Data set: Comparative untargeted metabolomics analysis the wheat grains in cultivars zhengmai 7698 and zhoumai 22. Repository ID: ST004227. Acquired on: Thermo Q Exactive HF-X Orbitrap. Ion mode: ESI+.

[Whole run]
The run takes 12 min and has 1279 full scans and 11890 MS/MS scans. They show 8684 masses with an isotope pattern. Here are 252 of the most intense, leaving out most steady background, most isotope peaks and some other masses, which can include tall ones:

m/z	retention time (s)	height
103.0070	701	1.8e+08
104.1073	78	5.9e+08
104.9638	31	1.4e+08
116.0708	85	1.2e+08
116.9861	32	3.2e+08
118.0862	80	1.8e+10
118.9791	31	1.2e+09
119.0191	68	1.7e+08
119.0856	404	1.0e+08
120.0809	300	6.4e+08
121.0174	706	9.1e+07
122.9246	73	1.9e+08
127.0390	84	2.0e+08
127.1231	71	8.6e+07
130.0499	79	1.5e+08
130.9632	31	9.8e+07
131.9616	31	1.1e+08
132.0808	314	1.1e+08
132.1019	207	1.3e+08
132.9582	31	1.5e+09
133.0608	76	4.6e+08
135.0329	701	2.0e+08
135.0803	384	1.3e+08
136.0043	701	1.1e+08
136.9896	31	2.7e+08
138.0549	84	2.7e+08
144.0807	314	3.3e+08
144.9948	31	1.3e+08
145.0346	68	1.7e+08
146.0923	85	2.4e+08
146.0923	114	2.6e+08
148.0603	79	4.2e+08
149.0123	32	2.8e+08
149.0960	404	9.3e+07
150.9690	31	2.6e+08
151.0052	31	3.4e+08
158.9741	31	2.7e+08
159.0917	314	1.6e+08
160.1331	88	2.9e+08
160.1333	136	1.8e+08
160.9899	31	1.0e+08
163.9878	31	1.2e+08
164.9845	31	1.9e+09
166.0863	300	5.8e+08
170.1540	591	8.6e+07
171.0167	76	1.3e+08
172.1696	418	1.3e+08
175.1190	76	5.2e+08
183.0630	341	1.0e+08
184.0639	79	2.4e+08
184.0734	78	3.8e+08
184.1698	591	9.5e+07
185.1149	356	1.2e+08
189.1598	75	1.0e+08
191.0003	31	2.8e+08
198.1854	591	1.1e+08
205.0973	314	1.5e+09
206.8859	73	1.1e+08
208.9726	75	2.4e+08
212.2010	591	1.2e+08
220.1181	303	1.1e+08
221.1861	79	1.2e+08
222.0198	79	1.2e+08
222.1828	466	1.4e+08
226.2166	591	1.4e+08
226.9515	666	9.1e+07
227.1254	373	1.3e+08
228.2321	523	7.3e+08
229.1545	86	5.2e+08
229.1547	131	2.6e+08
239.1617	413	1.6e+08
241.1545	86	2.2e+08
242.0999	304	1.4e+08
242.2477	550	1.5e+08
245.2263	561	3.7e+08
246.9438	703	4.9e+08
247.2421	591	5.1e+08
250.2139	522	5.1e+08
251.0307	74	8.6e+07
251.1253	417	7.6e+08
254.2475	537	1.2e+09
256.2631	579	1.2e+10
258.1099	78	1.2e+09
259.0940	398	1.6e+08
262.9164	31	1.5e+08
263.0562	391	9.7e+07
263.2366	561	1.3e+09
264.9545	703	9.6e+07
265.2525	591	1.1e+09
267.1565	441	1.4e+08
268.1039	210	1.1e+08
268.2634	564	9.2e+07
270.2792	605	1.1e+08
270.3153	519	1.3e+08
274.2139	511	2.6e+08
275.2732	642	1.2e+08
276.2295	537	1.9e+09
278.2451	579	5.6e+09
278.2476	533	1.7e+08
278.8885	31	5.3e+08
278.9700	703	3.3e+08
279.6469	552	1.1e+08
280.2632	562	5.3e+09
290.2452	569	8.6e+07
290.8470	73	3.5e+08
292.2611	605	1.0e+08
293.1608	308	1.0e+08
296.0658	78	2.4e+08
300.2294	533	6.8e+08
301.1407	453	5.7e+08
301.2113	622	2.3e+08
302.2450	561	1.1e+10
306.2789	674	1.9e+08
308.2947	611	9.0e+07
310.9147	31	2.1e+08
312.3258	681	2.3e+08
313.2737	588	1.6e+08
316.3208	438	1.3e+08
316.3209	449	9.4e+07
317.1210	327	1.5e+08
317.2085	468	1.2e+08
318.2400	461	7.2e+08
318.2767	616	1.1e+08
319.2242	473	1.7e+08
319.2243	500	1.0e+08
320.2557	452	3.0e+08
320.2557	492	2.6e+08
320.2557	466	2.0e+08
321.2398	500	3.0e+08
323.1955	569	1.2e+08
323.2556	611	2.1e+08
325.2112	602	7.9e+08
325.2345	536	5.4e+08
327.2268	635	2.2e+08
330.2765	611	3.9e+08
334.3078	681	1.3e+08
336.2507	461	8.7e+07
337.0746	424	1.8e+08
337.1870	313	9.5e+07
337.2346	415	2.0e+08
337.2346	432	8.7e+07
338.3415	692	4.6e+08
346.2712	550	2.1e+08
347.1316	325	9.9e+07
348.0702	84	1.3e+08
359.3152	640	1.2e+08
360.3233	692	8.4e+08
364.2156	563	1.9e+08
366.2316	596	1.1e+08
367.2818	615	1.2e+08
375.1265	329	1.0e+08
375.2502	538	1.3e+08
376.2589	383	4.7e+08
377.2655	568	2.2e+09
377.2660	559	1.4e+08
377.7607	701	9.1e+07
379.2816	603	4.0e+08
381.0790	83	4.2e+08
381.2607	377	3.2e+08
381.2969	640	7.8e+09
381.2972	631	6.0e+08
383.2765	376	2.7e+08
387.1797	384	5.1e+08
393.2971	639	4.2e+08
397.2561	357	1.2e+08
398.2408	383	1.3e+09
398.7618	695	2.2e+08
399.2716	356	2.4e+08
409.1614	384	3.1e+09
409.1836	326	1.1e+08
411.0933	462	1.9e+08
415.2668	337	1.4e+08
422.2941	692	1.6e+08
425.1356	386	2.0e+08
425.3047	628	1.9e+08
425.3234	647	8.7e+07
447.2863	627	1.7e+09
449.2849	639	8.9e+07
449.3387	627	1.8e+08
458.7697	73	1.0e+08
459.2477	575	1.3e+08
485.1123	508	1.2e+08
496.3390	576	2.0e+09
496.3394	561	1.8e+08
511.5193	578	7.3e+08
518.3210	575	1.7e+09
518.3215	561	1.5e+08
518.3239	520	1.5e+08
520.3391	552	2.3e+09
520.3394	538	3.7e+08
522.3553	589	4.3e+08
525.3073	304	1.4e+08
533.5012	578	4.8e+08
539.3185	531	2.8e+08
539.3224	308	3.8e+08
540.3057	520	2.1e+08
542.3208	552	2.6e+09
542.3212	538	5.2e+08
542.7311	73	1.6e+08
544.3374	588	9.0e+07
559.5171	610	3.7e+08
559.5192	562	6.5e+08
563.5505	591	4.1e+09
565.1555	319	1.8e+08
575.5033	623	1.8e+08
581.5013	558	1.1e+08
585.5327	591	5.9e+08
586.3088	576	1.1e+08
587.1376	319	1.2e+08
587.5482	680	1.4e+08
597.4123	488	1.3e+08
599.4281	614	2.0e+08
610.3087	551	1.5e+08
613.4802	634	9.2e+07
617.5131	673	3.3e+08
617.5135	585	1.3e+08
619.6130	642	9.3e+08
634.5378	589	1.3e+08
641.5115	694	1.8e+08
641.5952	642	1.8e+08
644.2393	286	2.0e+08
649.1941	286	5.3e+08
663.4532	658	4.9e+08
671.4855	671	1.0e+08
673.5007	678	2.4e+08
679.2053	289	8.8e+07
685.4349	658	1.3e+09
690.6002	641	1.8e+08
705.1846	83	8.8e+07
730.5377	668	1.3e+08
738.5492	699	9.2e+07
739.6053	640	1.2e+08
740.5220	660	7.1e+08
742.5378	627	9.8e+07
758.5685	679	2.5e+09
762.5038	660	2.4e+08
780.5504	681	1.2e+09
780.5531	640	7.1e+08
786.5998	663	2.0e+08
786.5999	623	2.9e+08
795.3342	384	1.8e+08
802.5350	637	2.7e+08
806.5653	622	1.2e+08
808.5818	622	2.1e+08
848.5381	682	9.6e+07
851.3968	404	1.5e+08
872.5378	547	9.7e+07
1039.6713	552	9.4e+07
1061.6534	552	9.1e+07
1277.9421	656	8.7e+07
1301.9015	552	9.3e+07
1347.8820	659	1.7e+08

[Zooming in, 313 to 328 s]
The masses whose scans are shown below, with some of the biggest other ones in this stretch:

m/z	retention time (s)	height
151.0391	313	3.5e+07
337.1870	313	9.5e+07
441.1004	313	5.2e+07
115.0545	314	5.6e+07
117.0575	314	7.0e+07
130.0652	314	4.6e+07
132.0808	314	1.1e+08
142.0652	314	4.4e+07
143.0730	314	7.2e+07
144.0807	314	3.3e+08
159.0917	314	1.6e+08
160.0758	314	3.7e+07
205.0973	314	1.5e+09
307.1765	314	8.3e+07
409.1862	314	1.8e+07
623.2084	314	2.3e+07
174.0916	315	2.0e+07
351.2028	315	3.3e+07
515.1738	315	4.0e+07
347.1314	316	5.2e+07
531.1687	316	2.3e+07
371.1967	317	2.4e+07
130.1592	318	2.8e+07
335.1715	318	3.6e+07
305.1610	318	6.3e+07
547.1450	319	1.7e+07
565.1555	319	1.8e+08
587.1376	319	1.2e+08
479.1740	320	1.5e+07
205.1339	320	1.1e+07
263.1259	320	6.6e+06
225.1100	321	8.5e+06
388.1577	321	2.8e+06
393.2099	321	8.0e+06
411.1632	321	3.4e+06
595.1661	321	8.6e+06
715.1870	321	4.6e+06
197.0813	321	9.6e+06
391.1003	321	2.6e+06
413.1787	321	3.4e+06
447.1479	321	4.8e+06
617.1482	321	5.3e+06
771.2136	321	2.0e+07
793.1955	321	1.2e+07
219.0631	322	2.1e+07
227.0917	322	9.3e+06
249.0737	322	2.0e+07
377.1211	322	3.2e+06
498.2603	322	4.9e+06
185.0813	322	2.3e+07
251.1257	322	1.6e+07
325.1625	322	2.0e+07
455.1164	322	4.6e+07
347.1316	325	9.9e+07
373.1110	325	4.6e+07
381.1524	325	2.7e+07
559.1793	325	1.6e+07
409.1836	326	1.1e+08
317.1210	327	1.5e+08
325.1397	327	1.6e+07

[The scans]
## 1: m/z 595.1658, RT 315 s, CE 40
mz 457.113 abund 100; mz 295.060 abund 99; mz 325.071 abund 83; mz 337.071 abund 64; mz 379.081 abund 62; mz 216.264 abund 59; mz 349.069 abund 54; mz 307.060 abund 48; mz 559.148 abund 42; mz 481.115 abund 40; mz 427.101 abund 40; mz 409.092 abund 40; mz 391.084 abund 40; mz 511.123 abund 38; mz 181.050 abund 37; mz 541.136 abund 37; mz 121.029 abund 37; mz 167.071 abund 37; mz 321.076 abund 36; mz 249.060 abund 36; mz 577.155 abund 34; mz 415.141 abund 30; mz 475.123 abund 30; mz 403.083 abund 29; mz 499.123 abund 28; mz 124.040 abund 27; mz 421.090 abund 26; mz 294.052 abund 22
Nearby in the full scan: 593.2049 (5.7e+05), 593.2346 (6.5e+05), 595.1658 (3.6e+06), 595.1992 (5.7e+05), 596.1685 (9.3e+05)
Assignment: Level 3: C27H30O15 | [M+H]+ | Vicenin 2 or isomer | O=c1cc(-c2ccc(O)cc2)oc2c(C3OC(CO)C(O)C(O)C3O)c(O)c(C3OC(CO)C(O)C(O)C3O)c(O)c12 Ambiguous: 5,7-dihydroxy-3-(4-hydroxyphenyl)-6,8-bis[3,4,5-trihydroxy-6-(hydroxymethyl)oxan-2-yl]chromen-4-one (O=c1c(-c2ccc(O)cc2)coc2c(C3OC(CO)C(O)C(O)C3O)c(O)c(C3OC(CO)C(O)C(O)C3O)c(O)c12) fits too. Class: Phenylpropanoids and polyketides / Flavonoids.

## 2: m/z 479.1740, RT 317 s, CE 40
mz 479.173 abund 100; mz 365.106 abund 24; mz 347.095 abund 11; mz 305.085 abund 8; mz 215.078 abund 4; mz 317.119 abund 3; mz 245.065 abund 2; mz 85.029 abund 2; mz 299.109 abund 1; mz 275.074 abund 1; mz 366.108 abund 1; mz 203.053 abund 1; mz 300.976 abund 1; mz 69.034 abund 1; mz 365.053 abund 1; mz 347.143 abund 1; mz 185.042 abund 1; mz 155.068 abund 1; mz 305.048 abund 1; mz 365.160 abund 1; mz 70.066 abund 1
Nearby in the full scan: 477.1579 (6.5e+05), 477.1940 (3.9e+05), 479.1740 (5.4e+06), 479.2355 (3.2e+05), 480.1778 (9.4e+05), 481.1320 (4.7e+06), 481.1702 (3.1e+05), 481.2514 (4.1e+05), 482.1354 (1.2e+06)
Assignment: Ion C18H32NaO13+, likely [M+Na]+ of C18H32O13; structure open.
Chance of each structure for C18H32O13 [M+Na]+:
0.09 CC(C)CC(OC1OC(COC2OC(CO)C(O)C(O)C2O)C(O)C(O)C1O)C(=O)O (in silico)
0.04 CC1OC(OC2C(O)C(CO)OC(O)C2OC2OC(CO)C(O)C(O)C2O)CCC1O
0.87 other

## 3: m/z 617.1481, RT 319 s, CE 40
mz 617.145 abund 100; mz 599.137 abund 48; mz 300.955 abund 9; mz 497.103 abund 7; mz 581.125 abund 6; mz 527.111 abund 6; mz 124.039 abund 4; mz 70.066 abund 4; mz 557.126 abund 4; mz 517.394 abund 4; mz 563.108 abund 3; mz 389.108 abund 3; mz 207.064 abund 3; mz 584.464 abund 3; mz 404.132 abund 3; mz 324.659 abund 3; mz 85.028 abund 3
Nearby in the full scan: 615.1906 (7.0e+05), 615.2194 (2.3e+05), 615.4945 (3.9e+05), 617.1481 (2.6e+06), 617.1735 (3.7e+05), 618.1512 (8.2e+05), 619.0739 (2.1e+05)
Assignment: Appears at about the same time as scan 1, and the two masses fit one molecule, C27H30O15, as [M+H]+ there and [M+Na]+ here. Going by this scan only: Small ions: 85.028 C4H5O2+, 70.066 C4H8N+. Formula: undetermined. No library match.

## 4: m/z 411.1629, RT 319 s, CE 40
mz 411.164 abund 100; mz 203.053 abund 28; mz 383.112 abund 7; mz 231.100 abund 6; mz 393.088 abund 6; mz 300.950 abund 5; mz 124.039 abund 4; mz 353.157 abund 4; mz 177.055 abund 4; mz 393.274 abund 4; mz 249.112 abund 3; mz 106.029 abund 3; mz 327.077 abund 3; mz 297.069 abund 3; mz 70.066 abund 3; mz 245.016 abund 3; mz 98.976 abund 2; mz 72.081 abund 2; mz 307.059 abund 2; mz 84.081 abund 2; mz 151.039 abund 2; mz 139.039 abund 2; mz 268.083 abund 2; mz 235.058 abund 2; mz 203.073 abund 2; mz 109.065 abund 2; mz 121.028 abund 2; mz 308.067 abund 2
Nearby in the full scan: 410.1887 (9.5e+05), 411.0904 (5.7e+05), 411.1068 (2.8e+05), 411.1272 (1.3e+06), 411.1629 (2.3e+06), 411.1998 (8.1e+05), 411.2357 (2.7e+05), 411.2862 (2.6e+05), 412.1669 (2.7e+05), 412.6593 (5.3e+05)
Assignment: Small ions: 109.065 C7H9O+, 84.081 C5H10N+, 72.081 C4H10N+, 70.066 C4H8N+. Formula: undetermined. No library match. The spectrum may be mixed.

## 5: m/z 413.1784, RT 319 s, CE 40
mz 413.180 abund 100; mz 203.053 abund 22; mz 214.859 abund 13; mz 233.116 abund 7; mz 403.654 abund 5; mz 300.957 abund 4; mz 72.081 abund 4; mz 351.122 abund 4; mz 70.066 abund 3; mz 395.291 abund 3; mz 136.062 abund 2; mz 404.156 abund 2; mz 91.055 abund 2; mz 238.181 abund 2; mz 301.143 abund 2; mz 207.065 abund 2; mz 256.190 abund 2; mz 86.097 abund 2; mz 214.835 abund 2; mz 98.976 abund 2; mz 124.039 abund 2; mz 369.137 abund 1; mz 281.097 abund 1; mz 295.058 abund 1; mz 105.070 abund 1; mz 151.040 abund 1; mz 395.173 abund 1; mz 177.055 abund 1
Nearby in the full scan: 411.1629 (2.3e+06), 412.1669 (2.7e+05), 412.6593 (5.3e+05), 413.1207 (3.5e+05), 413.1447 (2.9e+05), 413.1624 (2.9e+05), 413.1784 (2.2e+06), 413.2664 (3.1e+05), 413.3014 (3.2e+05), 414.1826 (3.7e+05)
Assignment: Mass differences fit C6H12O6 to 233.116. Small ions: 136.062 C5H6N5+, 91.055 C7H7+, 86.097 C5H12N+, 72.081 C4H10N+, 70.066 C4H8N+. Often a marker: 70.066 (proline immonium); isomers are possible. Formula: undetermined. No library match.

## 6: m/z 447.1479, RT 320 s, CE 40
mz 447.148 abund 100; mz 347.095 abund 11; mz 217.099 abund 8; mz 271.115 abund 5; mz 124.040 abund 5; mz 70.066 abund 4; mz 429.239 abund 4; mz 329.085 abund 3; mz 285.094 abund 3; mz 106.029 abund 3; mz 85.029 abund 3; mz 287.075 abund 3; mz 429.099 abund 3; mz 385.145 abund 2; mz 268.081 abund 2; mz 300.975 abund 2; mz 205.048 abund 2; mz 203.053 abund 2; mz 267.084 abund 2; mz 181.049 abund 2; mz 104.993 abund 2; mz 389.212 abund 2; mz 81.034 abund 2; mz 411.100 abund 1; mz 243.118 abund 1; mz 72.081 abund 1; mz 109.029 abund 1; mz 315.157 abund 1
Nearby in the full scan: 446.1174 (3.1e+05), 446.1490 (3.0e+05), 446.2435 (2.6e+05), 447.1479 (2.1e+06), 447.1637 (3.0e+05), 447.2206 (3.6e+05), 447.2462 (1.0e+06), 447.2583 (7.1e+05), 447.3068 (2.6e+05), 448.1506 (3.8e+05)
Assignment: Small ions: 124.040 C6H6NO2+, 85.029 C4H5O2+, 81.034 C5H5O+, 72.081 C4H10N+, 70.066 C4H8N+. Often a marker: 70.066 (proline immonium); isomers are possible. Formula: undetermined. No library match. The spectrum may be mixed.

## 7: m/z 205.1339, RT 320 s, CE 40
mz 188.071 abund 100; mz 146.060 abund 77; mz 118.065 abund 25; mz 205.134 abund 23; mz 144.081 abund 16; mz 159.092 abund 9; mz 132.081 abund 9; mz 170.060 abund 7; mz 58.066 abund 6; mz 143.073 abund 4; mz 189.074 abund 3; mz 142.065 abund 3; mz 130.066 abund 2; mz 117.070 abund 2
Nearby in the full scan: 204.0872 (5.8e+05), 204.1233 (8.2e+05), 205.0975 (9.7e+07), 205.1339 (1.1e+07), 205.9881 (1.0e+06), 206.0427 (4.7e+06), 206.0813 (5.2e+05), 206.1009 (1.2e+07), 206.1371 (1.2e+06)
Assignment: Putatively Psilocin (C12H16N2O, [M+H]+): CN(C)CCc1c[nH]c2cccc(O)c12. (Organoheterocyclic compounds > Indoles and derivatives)

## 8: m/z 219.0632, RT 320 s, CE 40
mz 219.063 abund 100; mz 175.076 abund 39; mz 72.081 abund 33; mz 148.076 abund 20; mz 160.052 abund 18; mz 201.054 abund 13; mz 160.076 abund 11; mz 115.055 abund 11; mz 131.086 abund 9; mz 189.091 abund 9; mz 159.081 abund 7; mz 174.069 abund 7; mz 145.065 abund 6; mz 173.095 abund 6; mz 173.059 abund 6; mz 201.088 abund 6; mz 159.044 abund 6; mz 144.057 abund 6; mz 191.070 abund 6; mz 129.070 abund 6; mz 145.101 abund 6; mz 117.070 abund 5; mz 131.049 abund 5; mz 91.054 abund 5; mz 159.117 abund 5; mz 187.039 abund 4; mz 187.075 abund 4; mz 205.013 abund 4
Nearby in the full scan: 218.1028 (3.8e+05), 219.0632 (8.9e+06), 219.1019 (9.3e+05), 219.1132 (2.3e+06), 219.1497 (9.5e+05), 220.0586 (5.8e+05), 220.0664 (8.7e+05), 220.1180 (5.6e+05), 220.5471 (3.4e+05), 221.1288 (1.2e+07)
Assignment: Mass differences fit H2O to 201.054, CH2O2 to 173.059. Ion formula C10H12NaO4+; adduct and structure open. This ion alone may not settle the call.

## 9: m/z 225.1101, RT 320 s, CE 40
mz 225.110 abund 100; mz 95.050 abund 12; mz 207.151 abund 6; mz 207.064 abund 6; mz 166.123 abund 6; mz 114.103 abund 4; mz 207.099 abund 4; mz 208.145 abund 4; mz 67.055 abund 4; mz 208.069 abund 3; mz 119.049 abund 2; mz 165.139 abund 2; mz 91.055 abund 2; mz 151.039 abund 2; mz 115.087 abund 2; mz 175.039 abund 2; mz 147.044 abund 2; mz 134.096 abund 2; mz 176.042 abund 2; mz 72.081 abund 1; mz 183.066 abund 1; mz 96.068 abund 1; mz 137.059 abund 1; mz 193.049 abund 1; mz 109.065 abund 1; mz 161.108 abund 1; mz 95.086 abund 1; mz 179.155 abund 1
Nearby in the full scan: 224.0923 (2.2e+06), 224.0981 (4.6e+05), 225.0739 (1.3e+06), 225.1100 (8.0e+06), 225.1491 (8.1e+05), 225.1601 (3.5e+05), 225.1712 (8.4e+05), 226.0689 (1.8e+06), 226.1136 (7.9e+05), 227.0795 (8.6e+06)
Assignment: Tentative composition C10H18NaO4+. This spectrum alone may not be enough to confirm it.

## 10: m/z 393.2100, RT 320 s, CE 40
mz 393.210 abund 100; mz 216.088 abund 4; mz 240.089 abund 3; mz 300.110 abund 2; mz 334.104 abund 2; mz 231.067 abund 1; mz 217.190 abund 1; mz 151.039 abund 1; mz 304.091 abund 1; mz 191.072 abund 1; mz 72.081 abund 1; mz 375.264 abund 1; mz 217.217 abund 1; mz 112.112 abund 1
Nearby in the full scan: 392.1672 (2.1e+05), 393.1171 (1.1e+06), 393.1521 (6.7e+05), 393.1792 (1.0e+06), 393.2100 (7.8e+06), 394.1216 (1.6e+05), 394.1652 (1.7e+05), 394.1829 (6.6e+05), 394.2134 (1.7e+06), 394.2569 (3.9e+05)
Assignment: Small ions: 112.112 C7H14N+, 72.081 C4H10N+. Formula: undetermined. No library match.

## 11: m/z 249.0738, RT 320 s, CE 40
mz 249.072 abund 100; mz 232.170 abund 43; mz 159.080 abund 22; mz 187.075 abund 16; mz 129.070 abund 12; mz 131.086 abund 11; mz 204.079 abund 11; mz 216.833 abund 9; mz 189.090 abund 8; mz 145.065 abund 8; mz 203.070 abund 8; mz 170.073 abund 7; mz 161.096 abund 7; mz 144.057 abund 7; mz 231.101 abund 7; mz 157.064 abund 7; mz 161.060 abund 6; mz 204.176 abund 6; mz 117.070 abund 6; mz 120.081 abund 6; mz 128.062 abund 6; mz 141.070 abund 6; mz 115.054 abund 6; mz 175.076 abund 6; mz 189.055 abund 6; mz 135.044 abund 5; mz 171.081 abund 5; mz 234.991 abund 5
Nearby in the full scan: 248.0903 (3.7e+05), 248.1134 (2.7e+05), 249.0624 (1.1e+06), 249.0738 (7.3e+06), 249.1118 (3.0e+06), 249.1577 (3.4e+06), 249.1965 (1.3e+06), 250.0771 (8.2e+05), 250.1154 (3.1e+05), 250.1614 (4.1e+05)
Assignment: Small ions: 141.070 C11H9+, 117.070 C9H9+. Formula: undetermined. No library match. The spectrum may be mixed.

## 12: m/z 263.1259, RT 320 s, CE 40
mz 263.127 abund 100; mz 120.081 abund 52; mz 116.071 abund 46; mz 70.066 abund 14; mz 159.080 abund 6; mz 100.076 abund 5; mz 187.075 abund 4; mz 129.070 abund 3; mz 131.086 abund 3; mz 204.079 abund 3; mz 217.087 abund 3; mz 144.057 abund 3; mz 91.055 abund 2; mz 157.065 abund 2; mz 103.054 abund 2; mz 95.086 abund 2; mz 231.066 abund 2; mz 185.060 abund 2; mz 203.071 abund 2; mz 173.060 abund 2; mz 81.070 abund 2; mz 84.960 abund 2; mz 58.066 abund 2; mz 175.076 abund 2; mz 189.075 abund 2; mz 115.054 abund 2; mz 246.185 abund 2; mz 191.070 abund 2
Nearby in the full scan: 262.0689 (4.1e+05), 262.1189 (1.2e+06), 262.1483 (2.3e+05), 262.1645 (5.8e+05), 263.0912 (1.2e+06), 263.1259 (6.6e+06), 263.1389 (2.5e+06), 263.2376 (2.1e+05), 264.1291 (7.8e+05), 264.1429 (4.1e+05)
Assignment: Small ions: 129.070 C10H9+, 120.081 C8H10N+, 116.071 C5H10NO2+, 100.076 C5H10NO+, 70.066 C4H8N+. Often a marker: 120.081 (phenylalanine immonium), 70.066 (proline immonium); isomers are possible. Formula: undetermined. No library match.

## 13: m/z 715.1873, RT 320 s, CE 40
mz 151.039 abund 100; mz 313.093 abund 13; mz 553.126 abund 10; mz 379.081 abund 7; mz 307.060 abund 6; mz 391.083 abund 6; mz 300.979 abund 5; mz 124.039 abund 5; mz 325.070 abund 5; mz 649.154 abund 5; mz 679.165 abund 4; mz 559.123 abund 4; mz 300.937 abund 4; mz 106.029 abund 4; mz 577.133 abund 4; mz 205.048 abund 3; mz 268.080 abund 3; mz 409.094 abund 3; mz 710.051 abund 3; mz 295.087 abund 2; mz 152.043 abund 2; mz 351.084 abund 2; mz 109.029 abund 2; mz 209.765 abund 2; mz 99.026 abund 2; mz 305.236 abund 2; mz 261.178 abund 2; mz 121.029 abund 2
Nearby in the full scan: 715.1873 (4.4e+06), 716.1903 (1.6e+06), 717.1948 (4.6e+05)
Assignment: Ion C34H35O17+, likely [M+H]+ of C34H34O17; structure open. Class: Flavonoids.
Chance of each structure for C34H34O17 [M+H]+:
0.07 COc1cc(C(=O)OC2C(c3c(O)c(C4OCC(O)C(O)C4O)c(O)c4c(=O)cc(-c5ccc(O)cc5)oc34)OC(CO)C(O)C2O)ccc1O (in silico)
0.03 COc1cc(C(=O)OC2C(c3c(O)c(C4OC(CO)C(O)C(O)C4O)c(O)c4c(=O)cc(-c5ccc(O)cc5)oc34)OCC(O)C2O)ccc1O (in silico)
0.90 other

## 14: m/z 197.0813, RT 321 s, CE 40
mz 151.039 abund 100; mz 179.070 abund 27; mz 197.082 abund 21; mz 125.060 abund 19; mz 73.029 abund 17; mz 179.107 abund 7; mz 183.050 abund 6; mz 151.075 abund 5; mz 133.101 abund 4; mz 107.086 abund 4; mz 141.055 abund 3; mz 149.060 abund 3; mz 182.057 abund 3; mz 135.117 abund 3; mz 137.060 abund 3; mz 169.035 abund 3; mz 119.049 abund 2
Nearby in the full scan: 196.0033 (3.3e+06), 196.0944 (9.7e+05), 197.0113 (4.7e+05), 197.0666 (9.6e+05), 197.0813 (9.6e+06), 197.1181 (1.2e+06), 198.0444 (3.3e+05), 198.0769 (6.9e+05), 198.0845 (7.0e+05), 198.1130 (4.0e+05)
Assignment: Ion formula C10H13O4+; adduct and structure open. Class: Organooxygen compounds.

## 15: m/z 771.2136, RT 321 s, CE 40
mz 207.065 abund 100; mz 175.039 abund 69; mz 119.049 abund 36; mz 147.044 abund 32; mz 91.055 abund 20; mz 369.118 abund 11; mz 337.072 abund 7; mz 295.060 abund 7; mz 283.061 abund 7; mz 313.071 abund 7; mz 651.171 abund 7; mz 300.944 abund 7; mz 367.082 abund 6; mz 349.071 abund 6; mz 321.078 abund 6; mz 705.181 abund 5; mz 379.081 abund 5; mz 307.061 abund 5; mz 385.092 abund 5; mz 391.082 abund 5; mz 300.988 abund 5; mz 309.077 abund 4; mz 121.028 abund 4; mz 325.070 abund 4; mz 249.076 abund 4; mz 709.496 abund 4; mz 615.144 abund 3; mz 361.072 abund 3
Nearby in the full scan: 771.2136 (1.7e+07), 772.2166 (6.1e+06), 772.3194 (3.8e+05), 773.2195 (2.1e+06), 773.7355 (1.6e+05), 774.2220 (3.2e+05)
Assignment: Ion formula C37H39O18+; adduct and structure open. Class: Flavonoids.

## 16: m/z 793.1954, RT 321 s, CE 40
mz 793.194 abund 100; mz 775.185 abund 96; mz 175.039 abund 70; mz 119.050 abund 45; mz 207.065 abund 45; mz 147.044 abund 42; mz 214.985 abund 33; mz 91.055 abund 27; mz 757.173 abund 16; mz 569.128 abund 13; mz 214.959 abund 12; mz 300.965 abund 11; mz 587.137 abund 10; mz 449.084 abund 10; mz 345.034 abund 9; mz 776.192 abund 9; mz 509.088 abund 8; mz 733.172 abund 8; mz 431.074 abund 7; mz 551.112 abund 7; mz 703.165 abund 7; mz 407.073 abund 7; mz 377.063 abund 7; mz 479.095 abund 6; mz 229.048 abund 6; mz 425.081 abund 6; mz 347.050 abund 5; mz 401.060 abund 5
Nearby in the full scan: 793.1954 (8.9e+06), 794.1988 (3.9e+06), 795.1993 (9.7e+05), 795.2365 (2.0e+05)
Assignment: Mass differences fit H2O to 775.185. Tentatively COc1cc(C=CC(=O)OC2C(c3c(O)c(C4OCC(O)C(O)C4O)c(O)c4c(=O)cc(-c5ccc(O)cc5)oc34)OC(CO)C(O)C2O)cc(OC)c1O or a related isomer (C37H38O18, [M+Na]+). Class: Flavonoids.

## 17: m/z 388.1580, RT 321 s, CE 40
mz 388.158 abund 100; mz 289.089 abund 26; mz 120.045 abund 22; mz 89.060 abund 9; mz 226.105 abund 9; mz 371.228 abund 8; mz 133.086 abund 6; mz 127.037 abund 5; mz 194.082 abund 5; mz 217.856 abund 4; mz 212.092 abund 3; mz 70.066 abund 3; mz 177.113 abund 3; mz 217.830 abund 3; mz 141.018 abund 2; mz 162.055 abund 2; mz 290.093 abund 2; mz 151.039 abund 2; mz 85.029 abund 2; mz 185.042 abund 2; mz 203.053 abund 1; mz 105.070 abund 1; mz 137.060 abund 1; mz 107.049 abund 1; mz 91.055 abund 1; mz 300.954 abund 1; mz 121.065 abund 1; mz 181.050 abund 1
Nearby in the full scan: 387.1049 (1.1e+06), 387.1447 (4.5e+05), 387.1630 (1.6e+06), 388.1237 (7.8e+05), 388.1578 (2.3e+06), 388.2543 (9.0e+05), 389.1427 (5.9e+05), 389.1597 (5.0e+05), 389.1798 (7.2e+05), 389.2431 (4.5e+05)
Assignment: Ion formula C15H27NNaO9+; adduct and structure open. This ion alone may not settle the call.

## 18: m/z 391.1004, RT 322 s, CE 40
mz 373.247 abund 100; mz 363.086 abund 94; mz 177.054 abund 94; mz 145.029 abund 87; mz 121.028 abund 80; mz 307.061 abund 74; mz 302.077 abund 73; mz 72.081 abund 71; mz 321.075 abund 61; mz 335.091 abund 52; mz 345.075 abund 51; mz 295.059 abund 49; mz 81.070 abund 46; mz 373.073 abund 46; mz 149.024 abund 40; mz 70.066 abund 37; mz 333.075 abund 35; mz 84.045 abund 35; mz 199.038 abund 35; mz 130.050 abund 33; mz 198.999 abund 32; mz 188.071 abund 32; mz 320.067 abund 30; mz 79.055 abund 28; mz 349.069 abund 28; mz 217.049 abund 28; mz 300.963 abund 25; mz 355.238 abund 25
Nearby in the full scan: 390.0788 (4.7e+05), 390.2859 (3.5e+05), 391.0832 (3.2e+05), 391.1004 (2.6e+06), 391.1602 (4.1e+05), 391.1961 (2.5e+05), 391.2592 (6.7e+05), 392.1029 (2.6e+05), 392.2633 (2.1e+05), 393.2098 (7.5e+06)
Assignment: Small ions: 130.050 C5H8NO3+, 84.045 C4H6NO+, 81.070 C6H9+, 72.081 C4H10N+, 70.066 C4H8N+. Often a marker: 84.045 (glutamate or glutamine fragment), 70.066 (proline immonium); isomers are possible. Formula: undetermined. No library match.

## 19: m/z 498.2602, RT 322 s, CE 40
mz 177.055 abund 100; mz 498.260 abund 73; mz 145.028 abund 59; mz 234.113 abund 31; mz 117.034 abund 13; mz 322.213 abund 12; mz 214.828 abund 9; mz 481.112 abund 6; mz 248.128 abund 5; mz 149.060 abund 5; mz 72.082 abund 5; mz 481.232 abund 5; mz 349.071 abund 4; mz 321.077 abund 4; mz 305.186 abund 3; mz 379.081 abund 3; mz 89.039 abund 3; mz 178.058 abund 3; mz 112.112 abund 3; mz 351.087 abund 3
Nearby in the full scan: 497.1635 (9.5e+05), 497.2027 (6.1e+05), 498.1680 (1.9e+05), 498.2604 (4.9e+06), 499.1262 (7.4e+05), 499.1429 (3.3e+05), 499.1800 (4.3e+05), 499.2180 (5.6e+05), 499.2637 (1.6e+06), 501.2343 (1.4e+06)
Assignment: Level 3: C27H35N3O6 | [M+H]+ | Di-feruloyl-spermidine or isomer | COc1cc(C=CC(=O)NCCCCNCCCNC(=O)C=Cc2ccc(O)c(OC)c2)ccc1O. Class: Benzenoids / Phenols.

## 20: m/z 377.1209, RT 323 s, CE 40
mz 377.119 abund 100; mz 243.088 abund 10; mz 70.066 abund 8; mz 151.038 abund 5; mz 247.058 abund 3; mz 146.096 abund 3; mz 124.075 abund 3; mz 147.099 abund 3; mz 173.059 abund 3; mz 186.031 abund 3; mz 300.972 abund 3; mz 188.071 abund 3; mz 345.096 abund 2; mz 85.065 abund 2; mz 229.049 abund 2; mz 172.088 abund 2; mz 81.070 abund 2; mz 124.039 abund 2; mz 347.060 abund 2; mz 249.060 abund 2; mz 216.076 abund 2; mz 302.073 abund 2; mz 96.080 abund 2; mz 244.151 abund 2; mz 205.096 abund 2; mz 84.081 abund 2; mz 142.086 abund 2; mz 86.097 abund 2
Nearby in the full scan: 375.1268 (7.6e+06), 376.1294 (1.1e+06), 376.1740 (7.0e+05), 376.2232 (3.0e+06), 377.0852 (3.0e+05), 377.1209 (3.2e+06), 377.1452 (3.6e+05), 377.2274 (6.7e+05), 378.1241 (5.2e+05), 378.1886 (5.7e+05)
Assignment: Mass differences fit CH4O to 345.096. Small ions: 96.080 C6H10N+, 85.065 C5H9O+, 84.081 C5H10N+, 81.070 C6H9+, 70.066 C4H8N+. Often a marker: 84.081 (lysine or pipecolate immonium), 70.066 (proline immonium); isomers are possible. Formula: undetermined. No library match.

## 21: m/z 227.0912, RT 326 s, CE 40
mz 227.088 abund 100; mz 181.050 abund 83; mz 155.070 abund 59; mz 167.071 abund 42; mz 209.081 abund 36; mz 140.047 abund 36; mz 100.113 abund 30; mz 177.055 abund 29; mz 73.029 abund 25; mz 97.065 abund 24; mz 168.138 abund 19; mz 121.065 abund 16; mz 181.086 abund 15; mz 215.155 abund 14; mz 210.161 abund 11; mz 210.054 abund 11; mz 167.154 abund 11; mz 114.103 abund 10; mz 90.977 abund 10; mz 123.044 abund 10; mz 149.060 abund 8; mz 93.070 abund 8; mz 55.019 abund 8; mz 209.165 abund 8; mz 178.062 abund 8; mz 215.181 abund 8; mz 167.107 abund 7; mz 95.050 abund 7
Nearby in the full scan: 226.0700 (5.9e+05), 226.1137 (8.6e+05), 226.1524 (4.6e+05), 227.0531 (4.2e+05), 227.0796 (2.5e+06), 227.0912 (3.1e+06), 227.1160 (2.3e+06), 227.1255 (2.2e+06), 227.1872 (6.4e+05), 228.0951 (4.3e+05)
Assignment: Mass differences fit H2O to 209.081, C2H6O to 181.050, C2H4O2 to 167.071. Small ions: 123.044 C7H7O2+, 121.065 C8H9O+, 114.103 C5H12N3+, 97.065 C6H9O+, 73.029 C3H5O2+. Formula: undetermined. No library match. The spectrum may be mixed.

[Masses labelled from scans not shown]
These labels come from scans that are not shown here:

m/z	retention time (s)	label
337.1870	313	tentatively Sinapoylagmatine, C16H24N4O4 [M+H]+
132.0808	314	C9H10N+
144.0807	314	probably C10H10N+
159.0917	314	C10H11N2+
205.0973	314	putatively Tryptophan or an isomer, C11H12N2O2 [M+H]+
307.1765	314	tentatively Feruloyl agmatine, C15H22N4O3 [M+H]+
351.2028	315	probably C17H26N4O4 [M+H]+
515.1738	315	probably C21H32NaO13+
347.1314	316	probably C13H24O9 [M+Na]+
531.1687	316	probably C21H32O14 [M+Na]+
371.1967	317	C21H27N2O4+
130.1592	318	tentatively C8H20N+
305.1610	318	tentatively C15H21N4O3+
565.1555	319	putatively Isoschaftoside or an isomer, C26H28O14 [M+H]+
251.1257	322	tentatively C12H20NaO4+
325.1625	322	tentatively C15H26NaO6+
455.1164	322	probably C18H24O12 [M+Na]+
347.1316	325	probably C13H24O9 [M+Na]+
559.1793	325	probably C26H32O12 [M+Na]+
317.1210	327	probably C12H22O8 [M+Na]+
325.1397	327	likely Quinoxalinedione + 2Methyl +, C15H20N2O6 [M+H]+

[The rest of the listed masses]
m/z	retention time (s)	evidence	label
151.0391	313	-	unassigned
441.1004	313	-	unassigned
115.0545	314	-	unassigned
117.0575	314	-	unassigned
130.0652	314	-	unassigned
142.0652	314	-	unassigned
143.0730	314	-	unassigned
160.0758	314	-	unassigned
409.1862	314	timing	probably [2M+H]+ of the molecule that gives 205.0973 (putatively Tryptophan or an isomer)
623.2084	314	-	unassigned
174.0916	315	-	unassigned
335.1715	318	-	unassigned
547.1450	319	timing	probably [M+H-H2O]+ of the molecule that gives 565.1555 (putatively Isoschaftoside or an isomer)
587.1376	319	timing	probably [M+Na]+ of the molecule that gives 565.1555 (putatively Isoschaftoside or an isomer)
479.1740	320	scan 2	probably C18H32O13 [M+Na]+
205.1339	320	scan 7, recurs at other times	putatively Psilocin, C12H16N2O [M+H]+ (perhaps background, or a peak's tail)
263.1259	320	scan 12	unassigned
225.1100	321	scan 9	tentatively C10H18NaO4+
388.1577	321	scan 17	probably C15H27NNaO9+
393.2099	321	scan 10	unassigned
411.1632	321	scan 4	unassigned
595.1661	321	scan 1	tentatively Vicenin 2 or an isomer, C27H30O15 [M+H]+
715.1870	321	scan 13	probably C34H34O17 [M+H]+
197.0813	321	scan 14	C10H13O4+
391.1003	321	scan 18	unassigned
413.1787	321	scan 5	unassigned
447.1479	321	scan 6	unassigned
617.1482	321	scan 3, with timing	probably [M+Na]+ of the molecule that gives 595.1661 (tentatively Vicenin 2 or an isomer)
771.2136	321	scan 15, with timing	probably [M+H]+ of the molecule that gives 793.1955 (C37H38O18)
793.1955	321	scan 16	tentatively COc1cc(C=CC(=O)OC2C(c3c(O)c(C4OCC(O)C(O)C4O)c(O)c4c(=O)cc(-c5ccc(O)cc5)oc34)OC(CO)C(O)C2O)cc(OC)c1O or an isomer, C37H38O18 [M+Na]+
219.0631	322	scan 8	probably C10H12NaO4+
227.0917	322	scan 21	unassigned
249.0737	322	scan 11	unassigned
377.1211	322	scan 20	unassigned
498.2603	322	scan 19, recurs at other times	tentatively Di-feruloyl-spermidine or an isomer, C27H35N3O6 [M+H]+ (perhaps background, or a peak's tail)
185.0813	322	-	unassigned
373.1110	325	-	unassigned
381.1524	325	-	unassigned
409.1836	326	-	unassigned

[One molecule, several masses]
- At 314 s, 2 masses probably come from one molecule, putatively Tryptophan or an isomer (C11H12N2O2): 205.0973 [M+H]+ and 409.1862 [2M+H]+.
- At 319 s, 3 masses probably come from one molecule, putatively Isoschaftoside or an isomer (C26H28O14): 565.1555 [M+H]+, 587.1376 [M+Na]+ and 547.1450 [M+H-H2O]+.
- At 321 s, 2 masses probably come from one molecule, tentatively Vicenin 2 or an isomer (C27H30O15): 595.1661 [M+H]+ and 617.1482 [M+Na]+.
- At 321 s, 2 masses probably come from one molecule, tentatively COc1cc(C=CC(=O)OC2C(c3c(O)c(C4OCC(O)C(O)C4O)c(O)c4c(=O)cc(-c5ccc(O)cc5)oc34)OC(CO)C(O)C2O)cc(OC)c1O or an isomer (C37H38O18): 793.1955 [M+Na]+ and 771.2136 [M+H]+.